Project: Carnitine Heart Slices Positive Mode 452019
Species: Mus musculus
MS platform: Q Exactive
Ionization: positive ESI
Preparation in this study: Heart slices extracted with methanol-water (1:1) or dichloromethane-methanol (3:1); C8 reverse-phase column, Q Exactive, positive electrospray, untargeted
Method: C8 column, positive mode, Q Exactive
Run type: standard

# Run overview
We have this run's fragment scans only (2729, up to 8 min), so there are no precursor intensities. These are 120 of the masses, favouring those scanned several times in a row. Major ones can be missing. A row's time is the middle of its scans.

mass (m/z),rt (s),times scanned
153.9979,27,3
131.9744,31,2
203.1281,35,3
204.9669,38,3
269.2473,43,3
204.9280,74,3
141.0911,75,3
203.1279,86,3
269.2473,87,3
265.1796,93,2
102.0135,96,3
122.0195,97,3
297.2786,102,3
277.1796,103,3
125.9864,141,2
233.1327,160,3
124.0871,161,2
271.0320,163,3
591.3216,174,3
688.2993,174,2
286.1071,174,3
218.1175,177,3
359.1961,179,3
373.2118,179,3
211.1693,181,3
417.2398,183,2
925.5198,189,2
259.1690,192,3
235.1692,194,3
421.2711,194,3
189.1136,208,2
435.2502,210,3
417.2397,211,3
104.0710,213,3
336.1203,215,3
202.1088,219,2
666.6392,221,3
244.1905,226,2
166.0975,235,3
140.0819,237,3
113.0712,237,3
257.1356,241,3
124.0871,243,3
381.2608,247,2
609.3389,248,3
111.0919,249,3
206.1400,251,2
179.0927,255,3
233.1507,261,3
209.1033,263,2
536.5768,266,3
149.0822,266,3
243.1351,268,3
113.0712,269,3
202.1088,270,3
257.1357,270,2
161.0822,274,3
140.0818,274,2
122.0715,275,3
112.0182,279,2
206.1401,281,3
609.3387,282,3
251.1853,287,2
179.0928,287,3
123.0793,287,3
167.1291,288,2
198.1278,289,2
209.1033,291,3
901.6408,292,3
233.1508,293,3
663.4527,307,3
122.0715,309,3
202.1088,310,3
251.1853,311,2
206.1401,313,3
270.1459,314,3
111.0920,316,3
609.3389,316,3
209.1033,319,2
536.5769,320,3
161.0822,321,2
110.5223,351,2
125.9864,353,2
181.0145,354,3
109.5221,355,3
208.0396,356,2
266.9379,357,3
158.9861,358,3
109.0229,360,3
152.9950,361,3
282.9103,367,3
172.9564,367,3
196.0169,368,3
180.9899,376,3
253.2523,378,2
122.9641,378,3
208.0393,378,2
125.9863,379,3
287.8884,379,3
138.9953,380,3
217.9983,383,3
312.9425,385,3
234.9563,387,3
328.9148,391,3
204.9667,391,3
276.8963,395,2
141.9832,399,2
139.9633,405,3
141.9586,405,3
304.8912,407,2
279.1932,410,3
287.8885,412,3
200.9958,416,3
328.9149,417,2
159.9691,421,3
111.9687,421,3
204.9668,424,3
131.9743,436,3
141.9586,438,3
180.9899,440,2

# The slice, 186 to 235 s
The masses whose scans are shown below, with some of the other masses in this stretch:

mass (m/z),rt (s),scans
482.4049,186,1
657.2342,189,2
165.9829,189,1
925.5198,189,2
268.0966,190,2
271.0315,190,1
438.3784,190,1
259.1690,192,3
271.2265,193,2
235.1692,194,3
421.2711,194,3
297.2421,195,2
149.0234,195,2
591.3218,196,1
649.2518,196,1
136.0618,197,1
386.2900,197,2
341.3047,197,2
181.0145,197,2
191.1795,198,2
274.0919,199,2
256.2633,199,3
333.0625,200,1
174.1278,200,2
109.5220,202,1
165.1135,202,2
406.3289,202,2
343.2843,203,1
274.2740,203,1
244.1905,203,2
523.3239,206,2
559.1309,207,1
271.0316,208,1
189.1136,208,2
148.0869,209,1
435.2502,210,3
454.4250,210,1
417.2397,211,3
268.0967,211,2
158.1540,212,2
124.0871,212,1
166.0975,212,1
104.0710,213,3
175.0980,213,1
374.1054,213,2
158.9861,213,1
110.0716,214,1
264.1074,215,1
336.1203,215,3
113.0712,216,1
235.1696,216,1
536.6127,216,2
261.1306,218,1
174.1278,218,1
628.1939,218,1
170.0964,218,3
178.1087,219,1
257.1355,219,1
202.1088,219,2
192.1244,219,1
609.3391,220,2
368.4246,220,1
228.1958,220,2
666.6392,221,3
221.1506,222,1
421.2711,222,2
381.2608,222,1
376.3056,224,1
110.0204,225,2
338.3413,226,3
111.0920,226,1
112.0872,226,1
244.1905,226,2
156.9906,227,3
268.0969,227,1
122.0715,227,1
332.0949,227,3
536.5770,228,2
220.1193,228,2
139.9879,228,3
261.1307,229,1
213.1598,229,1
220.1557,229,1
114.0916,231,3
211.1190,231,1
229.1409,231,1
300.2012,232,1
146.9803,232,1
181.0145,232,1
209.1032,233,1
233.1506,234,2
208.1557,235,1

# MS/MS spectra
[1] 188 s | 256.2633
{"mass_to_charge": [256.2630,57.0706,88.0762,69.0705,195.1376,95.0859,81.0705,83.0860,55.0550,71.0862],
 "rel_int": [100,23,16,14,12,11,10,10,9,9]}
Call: Composition C16H34NO+; not identified further. Estimated probability 1.00.
Annotated peaks: 256.2630 = precursor | 95.0859 = C7H11+ | 88.0762 = C4H10NO+ | 83.0860 = C6H11+ | 81.0705 = C6H9+ | 71.0862 = C5H11+ | 69.0705 = C5H9+ | 57.0706 = C4H9+ | 55.0550 = C4H7+

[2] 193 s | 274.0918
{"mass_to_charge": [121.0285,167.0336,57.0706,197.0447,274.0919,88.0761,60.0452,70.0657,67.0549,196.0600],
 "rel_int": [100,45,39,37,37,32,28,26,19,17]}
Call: Composition C11H16NO7+; not identified further. Estimated probability 0.99.
Annotated peaks: 274.0919 = precursor | 197.0447 = C9H9O5+ | 196.0600 = C9H10NO4+ | 167.0336 = C8H7O4+ | 121.0285 = C7H5O2+ | 88.0761 = C4H10NO+ | 70.0657 = C4H8N+ | 67.0549 = C5H7+ | 60.0452 = C2H6NO+ | 57.0706 = C4H9+

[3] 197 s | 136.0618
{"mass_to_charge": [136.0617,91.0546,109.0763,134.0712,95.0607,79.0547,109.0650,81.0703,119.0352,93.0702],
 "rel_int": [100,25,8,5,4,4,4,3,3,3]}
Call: Best ion formula, uncertain: C5H6N5+.

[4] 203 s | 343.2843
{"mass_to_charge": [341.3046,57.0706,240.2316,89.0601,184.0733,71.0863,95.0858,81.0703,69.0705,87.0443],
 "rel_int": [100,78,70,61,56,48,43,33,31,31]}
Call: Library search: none. Formula: undetermined. Low-mass fragments fit 95.0858 C7H11+, 89.0601 C4H9O2+, 87.0443 C4H7O2+, 81.0703 C6H9+. Commonly read as 89.0601 (polyethylene glycol unit), though other structures fit.

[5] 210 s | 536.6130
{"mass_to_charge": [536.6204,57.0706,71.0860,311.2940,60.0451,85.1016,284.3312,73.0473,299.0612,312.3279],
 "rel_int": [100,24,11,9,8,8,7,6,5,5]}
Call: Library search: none. Formula: undetermined. Low-mass fragments fit 85.1016 C6H13+, 71.0860 C5H11+.

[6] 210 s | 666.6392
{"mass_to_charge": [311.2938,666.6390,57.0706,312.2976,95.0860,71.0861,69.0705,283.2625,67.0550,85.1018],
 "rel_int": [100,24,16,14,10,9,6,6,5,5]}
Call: [M]+ of C42H84NO4; a weak lead is dimethylbis[2-(octadecanoyloxy)ethyl]azanium, CCCCCCCCCCCCCCCCCC(=O)OCC[N+](C)(C)CCOC(=O)CCCCCCCCCCCCCCCCC or something close to it. Estimated probability 0.58.
Annotated peaks: 666.6390 = precursor | 311.2938 = C20H39O2+ | 283.2625 = C18H35O2+ | 95.0860 = C7H11+ | 85.1018 = C6H13+ | 71.0861 = C5H11+ | 69.0705 = C5H9+ | 67.0550 = C5H7+ | 57.0706 = C4H9+

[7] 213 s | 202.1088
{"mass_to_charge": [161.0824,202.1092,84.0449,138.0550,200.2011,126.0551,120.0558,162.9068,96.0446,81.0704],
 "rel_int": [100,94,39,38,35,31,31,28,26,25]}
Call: Composition C10H12N5+; not identified further. This scan alone may not settle the call.

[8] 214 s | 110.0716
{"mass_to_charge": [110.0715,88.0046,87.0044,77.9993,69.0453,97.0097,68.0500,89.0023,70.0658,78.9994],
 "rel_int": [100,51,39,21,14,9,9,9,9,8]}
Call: Composition C5H8N3+; not identified further. This scan alone may not settle the call.

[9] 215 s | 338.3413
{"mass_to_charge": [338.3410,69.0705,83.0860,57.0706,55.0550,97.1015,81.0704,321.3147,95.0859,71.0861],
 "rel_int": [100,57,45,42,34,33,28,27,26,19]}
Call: Tentatively the lipid FA 22:1 amide (C22H43NO, [M+H]+). Estimated probability 0.58.
Annotated peaks: 338.3410 = precursor | 321.3147 = C22H41O+ | 97.1015 = C7H13+ | 95.0859 = C7H11+ | 83.0860 = C6H11+ | 81.0704 = C6H9+ | 71.0861 = C5H11+ | 69.0705 = C5H9+ | 57.0706 = C4H9+ | 55.0550 = C4H7+

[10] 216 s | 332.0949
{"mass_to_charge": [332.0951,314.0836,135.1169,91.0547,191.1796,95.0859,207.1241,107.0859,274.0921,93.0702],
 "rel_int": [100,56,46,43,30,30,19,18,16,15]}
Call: Best ion formula, uncertain: C11H19NNaO9+. This spectrum alone may not be enough to confirm it. Estimated probability 0.65.
Annotated peaks: 332.0951 = precursor | 274.0921 = C11H16NO7+ | 107.0859 = C8H11+ | 95.0859 = C7H11+ | 93.0702 = C7H9+ | 91.0547 = C7H7+
Possible structures for C11H19NO9 [M+Na]+ (probability): N-acetylneuraminate, CC(=O)NC1C(O)CC(O)(C(=O)O)OC1C(O)C(O)CO (0.24) | CC(O)C(O)C1OC(O)(C(=O)O)CC(O)C1NC(=O)CO (0.04) | other (0.72)

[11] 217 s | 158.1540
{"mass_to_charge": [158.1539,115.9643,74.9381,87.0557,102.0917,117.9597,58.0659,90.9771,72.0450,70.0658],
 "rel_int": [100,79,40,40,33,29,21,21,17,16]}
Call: Best ion formula, uncertain: C9H20NO+.

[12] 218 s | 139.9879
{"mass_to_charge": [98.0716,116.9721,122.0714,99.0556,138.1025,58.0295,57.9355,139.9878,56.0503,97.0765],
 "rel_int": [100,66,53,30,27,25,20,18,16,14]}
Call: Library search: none. Formula: undetermined.

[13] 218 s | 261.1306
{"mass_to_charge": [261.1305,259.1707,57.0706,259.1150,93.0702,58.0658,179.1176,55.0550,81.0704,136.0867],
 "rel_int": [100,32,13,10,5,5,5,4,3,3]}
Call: Composition C10H22NaO6+; not identified further. Another ion of the same compound would help confirm this.

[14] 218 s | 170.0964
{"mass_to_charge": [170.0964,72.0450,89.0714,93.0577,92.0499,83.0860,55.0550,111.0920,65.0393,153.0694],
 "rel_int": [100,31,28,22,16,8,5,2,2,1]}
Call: Composition C12H12N+; not identified further.

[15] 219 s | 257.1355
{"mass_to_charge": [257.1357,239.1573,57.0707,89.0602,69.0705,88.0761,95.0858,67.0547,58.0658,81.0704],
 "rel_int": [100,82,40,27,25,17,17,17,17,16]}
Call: Best ion formula, uncertain: C11H22NaO5+. Estimated probability 0.77.
Annotated peaks: 257.1357 = precursor | 95.0858 = C7H11+ | 89.0602 = C4H9O2+ | 81.0704 = C6H9+ | 69.0705 = C5H9+ | 67.0547 = C5H7+ | 57.0707 = C4H9+

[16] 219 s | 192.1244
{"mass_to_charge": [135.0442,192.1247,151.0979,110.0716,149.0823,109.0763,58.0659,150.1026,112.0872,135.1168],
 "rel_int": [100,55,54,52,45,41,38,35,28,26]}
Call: Best ion formula, uncertain: C9H14N5+. Estimated probability 0.88.
Annotated peaks: 192.1247 = precursor | 151.0979 = C7H11N4+ | 150.1026 = C8H12N3+ | 149.0823 = C7H9N4+ | 112.0872 = C5H10N3+ | 110.0716 = C5H8N3+ | 109.0763 = C6H9N2+ | 58.0659 = C3H8N+

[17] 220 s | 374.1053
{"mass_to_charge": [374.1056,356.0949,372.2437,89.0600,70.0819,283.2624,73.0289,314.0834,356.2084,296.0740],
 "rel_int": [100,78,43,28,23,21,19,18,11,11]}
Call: Likely formula C13H21NO10 ([M+Na]+, ion C13H21NNaO10+). Another ion of the same compound would help confirm this. Estimated probability 0.88.
Annotated peaks: 374.1056 = precursor | 356.0949 = C13H19NNaO9+ | 296.0740 = C11H15NNaO7+ | 89.0600 = C4H9O2+ | 73.0289 = C3H5O2+

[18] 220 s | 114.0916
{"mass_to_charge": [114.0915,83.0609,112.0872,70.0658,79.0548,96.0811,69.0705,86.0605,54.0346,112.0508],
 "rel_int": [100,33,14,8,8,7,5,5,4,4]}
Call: Likely formula C6H11NO ([M+H]+, ion C6H12NO+).

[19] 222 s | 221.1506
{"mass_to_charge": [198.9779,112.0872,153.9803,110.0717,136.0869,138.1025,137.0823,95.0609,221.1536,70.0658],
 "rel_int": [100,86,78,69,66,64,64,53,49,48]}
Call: Best ion formula, uncertain: C10H17N6+. Another ion of the same compound would help confirm this. Estimated probability 0.79.
Annotated peaks: 221.1536 = precursor | 138.1025 = C7H12N3+ | 137.0823 = C6H9N4+ | 136.0869 = C7H10N3+ | 112.0872 = C5H10N3+ | 110.0717 = C5H8N3+ | 95.0609 = C5H7N2+ | 70.0658 = C4H8N+

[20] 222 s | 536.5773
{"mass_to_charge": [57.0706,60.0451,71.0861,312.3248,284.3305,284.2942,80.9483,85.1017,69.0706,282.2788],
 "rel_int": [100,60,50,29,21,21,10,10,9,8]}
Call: [M+H]+ of C36H73NO; a weak lead is N-hexadecyl-N-octadecylacetamide, CCCCCCCCCCCCCCCCCCN(CCCCCCCCCCCCCCCC)C(C)=O or something close to it. Estimated probability 0.52.
Annotated peaks: 284.3305 = C19H42N+ | 284.2942 = C18H38NO+ | 282.2788 = C18H36NO+ | 85.1017 = C6H13+ | 71.0861 = C5H11+ | 69.0706 = C5H9+ | 60.0451 = C2H6NO+ | 57.0706 = C4H9+

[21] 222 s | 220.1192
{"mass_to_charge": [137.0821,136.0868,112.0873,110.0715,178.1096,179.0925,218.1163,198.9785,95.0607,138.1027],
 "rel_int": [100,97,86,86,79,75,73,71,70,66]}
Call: Best ion formula, uncertain: C10H14N5O+. Another ion of the same compound would help confirm this. Estimated probability 0.89.
Annotated peaks: 179.0925 = C8H11N4O+ | 178.1096 = C8H12N5+ | 138.1027 = C7H12N3+ | 137.0821 = C6H9N4+ | 136.0868 = C7H10N3+ | 112.0873 = C5H10N3+ | 110.0715 = C5H8N3+ | 95.0607 = C5H7N2+

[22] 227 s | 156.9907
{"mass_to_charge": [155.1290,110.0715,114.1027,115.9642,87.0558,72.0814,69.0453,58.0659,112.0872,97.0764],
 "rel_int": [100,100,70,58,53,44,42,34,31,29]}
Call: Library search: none. Formula: undetermined.

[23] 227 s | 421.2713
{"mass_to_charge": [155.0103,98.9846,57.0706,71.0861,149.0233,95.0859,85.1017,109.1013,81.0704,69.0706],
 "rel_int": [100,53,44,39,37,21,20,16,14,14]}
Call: Best ion formula, uncertain: C21H42O6P+. Estimated probability 0.74.
Annotated peaks: 155.0103 = C3H8O5P+ | 149.0233 = C8H5O3+ | 109.1013 = C8H13+ | 98.9846 = H4O4P+ | 95.0859 = C7H11+ | 85.1017 = C6H13+ | 81.0704 = C6H9+ | 71.0861 = C5H11+ | 69.0706 = C5H9+ | 57.0706 = C4H9+
Possible structures for C21H41O6P [M+H]+ (probability): CPA(18:0/0:0), CCCCCCCCCCCCCCCCCC(=O)OCC1COP(=O)(O)O1 (0.41) | other (0.59)

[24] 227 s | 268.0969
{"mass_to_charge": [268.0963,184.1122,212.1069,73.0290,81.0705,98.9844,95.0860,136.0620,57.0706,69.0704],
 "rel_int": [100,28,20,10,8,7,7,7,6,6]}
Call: Best ion formula, uncertain: C16H14NO3+. Possibly formed in the source. Estimated probability 0.86.
Annotated peaks: 268.0963 = precursor | 212.1069 = C14H14NO+ | 184.1122 = C13H14N+ | 81.0705 = C6H9+ | 73.0290 = C3H5O2+

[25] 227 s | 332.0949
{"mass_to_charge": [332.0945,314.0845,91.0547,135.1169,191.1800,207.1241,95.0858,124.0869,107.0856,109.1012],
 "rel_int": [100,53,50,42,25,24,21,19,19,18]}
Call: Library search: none. Tentative formulas, best first: C11H19NNaO9+ 0.65; C17H18NO4S+ 0.34. Top candidate: [M+Na]+ of C11H19NO9. Assuming C11H19NNaO9+: peaks explained: 314.0845 C11H17NNaO8+, 109.1012 C8H13+, 107.0856 C8H11+, 95.0858 C7H11+, 91.0547 C7H7+. Mass differences fit H2O to 314.0845.

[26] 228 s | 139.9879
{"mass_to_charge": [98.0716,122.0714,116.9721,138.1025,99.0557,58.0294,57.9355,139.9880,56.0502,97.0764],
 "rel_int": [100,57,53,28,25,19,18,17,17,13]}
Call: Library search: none. Formula: undetermined.

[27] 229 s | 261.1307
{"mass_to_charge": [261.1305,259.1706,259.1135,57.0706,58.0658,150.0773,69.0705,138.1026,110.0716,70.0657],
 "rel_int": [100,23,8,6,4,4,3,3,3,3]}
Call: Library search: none. Formula: undetermined. Low-mass fragments fit 138.1026 C7H12N3+, 110.0716 C5H8N3+.

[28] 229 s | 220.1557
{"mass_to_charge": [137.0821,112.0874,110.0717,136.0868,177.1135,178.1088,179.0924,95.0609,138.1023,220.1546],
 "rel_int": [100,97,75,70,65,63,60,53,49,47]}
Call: Best ion formula, uncertain: C11H18N5+. Estimated probability 0.52.
Annotated peaks: 220.1546 = precursor | 178.1088 = C8H12N5+ | 138.1023 = C7H12N3+ | 137.0821 = C6H9N4+ | 136.0868 = C7H10N3+ | 112.0874 = C5H10N3+ | 110.0717 = C5H8N3+ | 95.0609 = C5H7N2+

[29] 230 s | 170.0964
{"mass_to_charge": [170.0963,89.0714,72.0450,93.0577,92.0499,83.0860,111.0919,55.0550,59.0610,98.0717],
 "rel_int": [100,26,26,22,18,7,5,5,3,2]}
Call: Composition C12H12N+; not identified further.

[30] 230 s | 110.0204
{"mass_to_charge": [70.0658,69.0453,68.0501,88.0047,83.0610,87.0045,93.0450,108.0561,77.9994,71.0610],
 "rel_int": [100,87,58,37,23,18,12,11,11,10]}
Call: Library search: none. Formula: undetermined.

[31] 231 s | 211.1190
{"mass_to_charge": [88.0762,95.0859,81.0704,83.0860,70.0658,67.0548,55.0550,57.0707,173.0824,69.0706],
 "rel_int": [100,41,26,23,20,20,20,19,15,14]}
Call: Best ion formula, uncertain: C9H15N4O2+. This spectrum alone may not be enough to confirm it. Estimated probability 0.74.
Annotated peaks: 95.0859 = C7H11+ | 88.0762 = C4H10NO+ | 83.0860 = C6H11+ | 81.0704 = C6H9+ | 70.0658 = C4H8N+ | 69.0706 = C5H9+ | 67.0548 = C5H7+ | 57.0707 = C4H9+ | 55.0550 = C4H7+

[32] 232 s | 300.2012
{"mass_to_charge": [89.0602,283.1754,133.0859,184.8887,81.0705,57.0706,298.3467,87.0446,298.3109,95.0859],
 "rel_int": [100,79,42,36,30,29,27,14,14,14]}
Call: Best ion formula, uncertain: C12H30NO7+. Estimated probability 0.69.
Annotated peaks: 283.1754 = C12H27O7+ | 133.0859 = C6H13O3+ | 95.0859 = C7H11+ | 89.0602 = C4H9O2+ | 87.0446 = C4H7O2+ | 81.0705 = C6H9+ | 57.0706 = C4H9+

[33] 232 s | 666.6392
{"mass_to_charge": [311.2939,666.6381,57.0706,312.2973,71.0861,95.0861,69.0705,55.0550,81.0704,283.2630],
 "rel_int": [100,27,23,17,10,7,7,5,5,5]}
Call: [M]+ of C42H84NO4; a weak lead is dimethylbis[2-(octadecanoyloxy)ethyl]azanium, CCCCCCCCCCCCCCCCCC(=O)OCC[N+](C)(C)CCOC(=O)CCCCCCCCCCCCCCCCC or something close to it. Estimated probability 0.58.
Annotated peaks: 666.6381 = precursor | 311.2939 = C20H39O2+ | 283.2630 = C18H35O2+ | 95.0861 = C7H11+ | 81.0704 = C6H9+ | 71.0861 = C5H11+ | 69.0705 = C5H9+ | 57.0706 = C4H9+ | 55.0550 = C4H7+

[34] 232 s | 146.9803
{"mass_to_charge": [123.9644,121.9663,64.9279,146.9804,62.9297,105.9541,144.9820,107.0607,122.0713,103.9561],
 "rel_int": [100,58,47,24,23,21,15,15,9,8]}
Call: Reads as inorganic or metal-containing ion. Estimated probability 0.80.

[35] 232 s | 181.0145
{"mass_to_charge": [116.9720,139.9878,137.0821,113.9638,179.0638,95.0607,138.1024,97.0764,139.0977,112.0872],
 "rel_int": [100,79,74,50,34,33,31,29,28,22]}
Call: Reads as inorganic or metal-containing ion. This scan alone may not settle the call. Estimated probability 0.78.

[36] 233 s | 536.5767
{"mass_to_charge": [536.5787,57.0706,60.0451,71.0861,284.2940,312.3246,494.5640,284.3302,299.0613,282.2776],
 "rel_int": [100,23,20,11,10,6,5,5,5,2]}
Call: [M+H]+ of C36H73NO; a weak lead is N-hexadecyl-N-octadecylacetamide, CCCCCCCCCCCCCCCCCCN(CCCCCCCCCCCCCCCC)C(C)=O or something close to it. Estimated probability 0.53.
Annotated peaks: 536.5787 = precursor | 284.2940 = C18H38NO+ | 71.0861 = C5H11+ | 60.0451 = C2H6NO+ | 57.0706 = C4H9+

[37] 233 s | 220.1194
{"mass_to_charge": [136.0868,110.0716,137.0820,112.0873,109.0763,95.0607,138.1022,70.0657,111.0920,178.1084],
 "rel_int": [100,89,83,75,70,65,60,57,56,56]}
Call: Best ion formula, uncertain: C10H14N5O+. Another ion of the same compound would help confirm this. Estimated probability 0.88.
Annotated peaks: 178.1084 = C8H12N5+ | 138.1022 = C7H12N3+ | 137.0820 = C6H9N4+ | 136.0868 = C7H10N3+ | 112.0873 = C5H10N3+ | 111.0920 = C6H11N2+ | 110.0716 = C5H8N3+ | 109.0763 = C6H9N2+ | 95.0607 = C5H7N2+ | 70.0657 = C4H8N+

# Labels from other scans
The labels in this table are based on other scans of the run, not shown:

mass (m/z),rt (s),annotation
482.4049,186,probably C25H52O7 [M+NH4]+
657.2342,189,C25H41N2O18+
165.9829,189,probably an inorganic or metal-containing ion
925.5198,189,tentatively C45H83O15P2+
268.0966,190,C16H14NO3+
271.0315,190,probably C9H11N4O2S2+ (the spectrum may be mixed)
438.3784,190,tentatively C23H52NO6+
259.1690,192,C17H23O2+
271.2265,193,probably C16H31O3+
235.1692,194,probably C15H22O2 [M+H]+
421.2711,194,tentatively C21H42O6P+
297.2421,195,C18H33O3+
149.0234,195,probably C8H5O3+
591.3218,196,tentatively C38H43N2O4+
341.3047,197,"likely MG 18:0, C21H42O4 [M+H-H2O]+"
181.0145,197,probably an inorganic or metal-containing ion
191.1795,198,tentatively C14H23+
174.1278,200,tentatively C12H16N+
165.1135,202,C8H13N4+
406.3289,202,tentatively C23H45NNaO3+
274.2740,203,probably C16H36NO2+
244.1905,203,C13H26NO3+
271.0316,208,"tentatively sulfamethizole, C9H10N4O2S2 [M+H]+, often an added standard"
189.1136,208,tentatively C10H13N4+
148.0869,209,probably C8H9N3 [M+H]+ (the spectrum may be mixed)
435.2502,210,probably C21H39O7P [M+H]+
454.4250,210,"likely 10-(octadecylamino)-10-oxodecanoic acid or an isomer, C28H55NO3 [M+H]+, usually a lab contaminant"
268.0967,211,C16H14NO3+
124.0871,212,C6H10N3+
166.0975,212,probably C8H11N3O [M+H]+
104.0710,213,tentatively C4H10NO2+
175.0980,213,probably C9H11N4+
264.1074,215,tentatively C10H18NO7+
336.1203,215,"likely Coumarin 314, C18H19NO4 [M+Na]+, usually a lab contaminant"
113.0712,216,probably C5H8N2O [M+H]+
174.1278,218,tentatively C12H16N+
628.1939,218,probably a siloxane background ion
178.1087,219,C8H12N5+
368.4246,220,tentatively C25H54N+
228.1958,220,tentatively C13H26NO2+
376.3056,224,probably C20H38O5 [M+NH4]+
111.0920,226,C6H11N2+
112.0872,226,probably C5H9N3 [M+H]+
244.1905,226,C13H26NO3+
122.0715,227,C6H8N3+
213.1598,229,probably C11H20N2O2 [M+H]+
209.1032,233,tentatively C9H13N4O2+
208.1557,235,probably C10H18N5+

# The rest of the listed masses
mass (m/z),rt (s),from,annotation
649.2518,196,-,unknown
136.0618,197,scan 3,tentatively C5H6N5+
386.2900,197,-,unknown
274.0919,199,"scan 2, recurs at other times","C11H16NO7+ (perhaps background, or a peak's tail)"
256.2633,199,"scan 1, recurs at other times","C16H34NO+ (perhaps background, or a peak's tail)"
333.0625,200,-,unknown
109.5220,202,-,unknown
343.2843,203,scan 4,unknown
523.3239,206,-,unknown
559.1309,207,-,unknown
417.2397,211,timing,probably [M+H-H2O]+ of the molecule that gives 435.2502 (C21H39O7P)
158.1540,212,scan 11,tentatively C9H20NO+
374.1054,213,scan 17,probably C13H21NO10 [M+Na]+
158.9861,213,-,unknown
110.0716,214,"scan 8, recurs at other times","probably C5H8N3+ (perhaps background, or a peak's tail)"
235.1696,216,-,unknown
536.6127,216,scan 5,unknown
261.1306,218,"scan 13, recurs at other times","probably C10H22NaO6+ (perhaps background, or a peak's tail)"
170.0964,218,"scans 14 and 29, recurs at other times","probably C12H12N+ (perhaps background, or a peak's tail)"
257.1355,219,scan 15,tentatively C11H22NaO5+
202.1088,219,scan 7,probably C10H12N5+
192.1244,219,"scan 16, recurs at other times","tentatively C9H14N5+ (perhaps background, or a peak's tail)"
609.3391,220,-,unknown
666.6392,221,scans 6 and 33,"tentatively dimethylbis[2-(octadecanoyloxy)ethyl]azanium or an isomer, C42H84NO4 [M]+, usually a lab contaminant"
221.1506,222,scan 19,tentatively C10H17N6+
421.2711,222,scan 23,tentatively C21H42O6P+
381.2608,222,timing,probably [M+Na]+ of the molecule that gives 376.3056 (C20H38O5)
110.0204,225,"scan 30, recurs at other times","unknown (perhaps background, or a peak's tail)"
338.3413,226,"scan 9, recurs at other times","tentatively FA 22:1 amide, C22H43NO [M+H]+, usually a lab contaminant (perhaps background, or a peak's tail)"
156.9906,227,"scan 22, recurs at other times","unknown (perhaps background, or a peak's tail)"
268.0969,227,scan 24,tentatively C16H14NO3+
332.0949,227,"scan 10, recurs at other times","tentatively C11H19NNaO9+ (perhaps background, or a peak's tail)"
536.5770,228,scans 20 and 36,"tentatively N-hexadecyl-N-octadecylacetamide or an isomer, C36H73NO [M+H]+"
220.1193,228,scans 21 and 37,tentatively C10H14N5O+
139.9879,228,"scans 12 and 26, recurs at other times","unknown (perhaps background, or a peak's tail)"
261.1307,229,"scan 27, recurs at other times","unknown (perhaps background, or a peak's tail)"
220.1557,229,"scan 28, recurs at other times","tentatively C11H18N5+ (perhaps background, or a peak's tail)"
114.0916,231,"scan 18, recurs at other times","probably C6H11NO [M+H]+ (perhaps background, or a peak's tail)"
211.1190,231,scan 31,tentatively C9H15N4O2+
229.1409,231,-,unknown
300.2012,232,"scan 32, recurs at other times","tentatively C12H30NO7+ (perhaps background, or a peak's tail)"
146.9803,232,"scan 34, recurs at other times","probably an inorganic or metal-containing ion (perhaps background, or a peak's tail)"
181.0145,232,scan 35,probably an inorganic or metal-containing ion
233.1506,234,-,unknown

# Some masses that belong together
- At 210 s, 2 masses probably come from one molecule, C21H39O7P: 435.2502 [M+H]+ and 417.2397 [M+H-H2O]+.
- At 224 s, 2 masses probably come from one molecule, C20H38O5: 376.3056 [M+NH4]+ and 381.2608 [M+Na]+.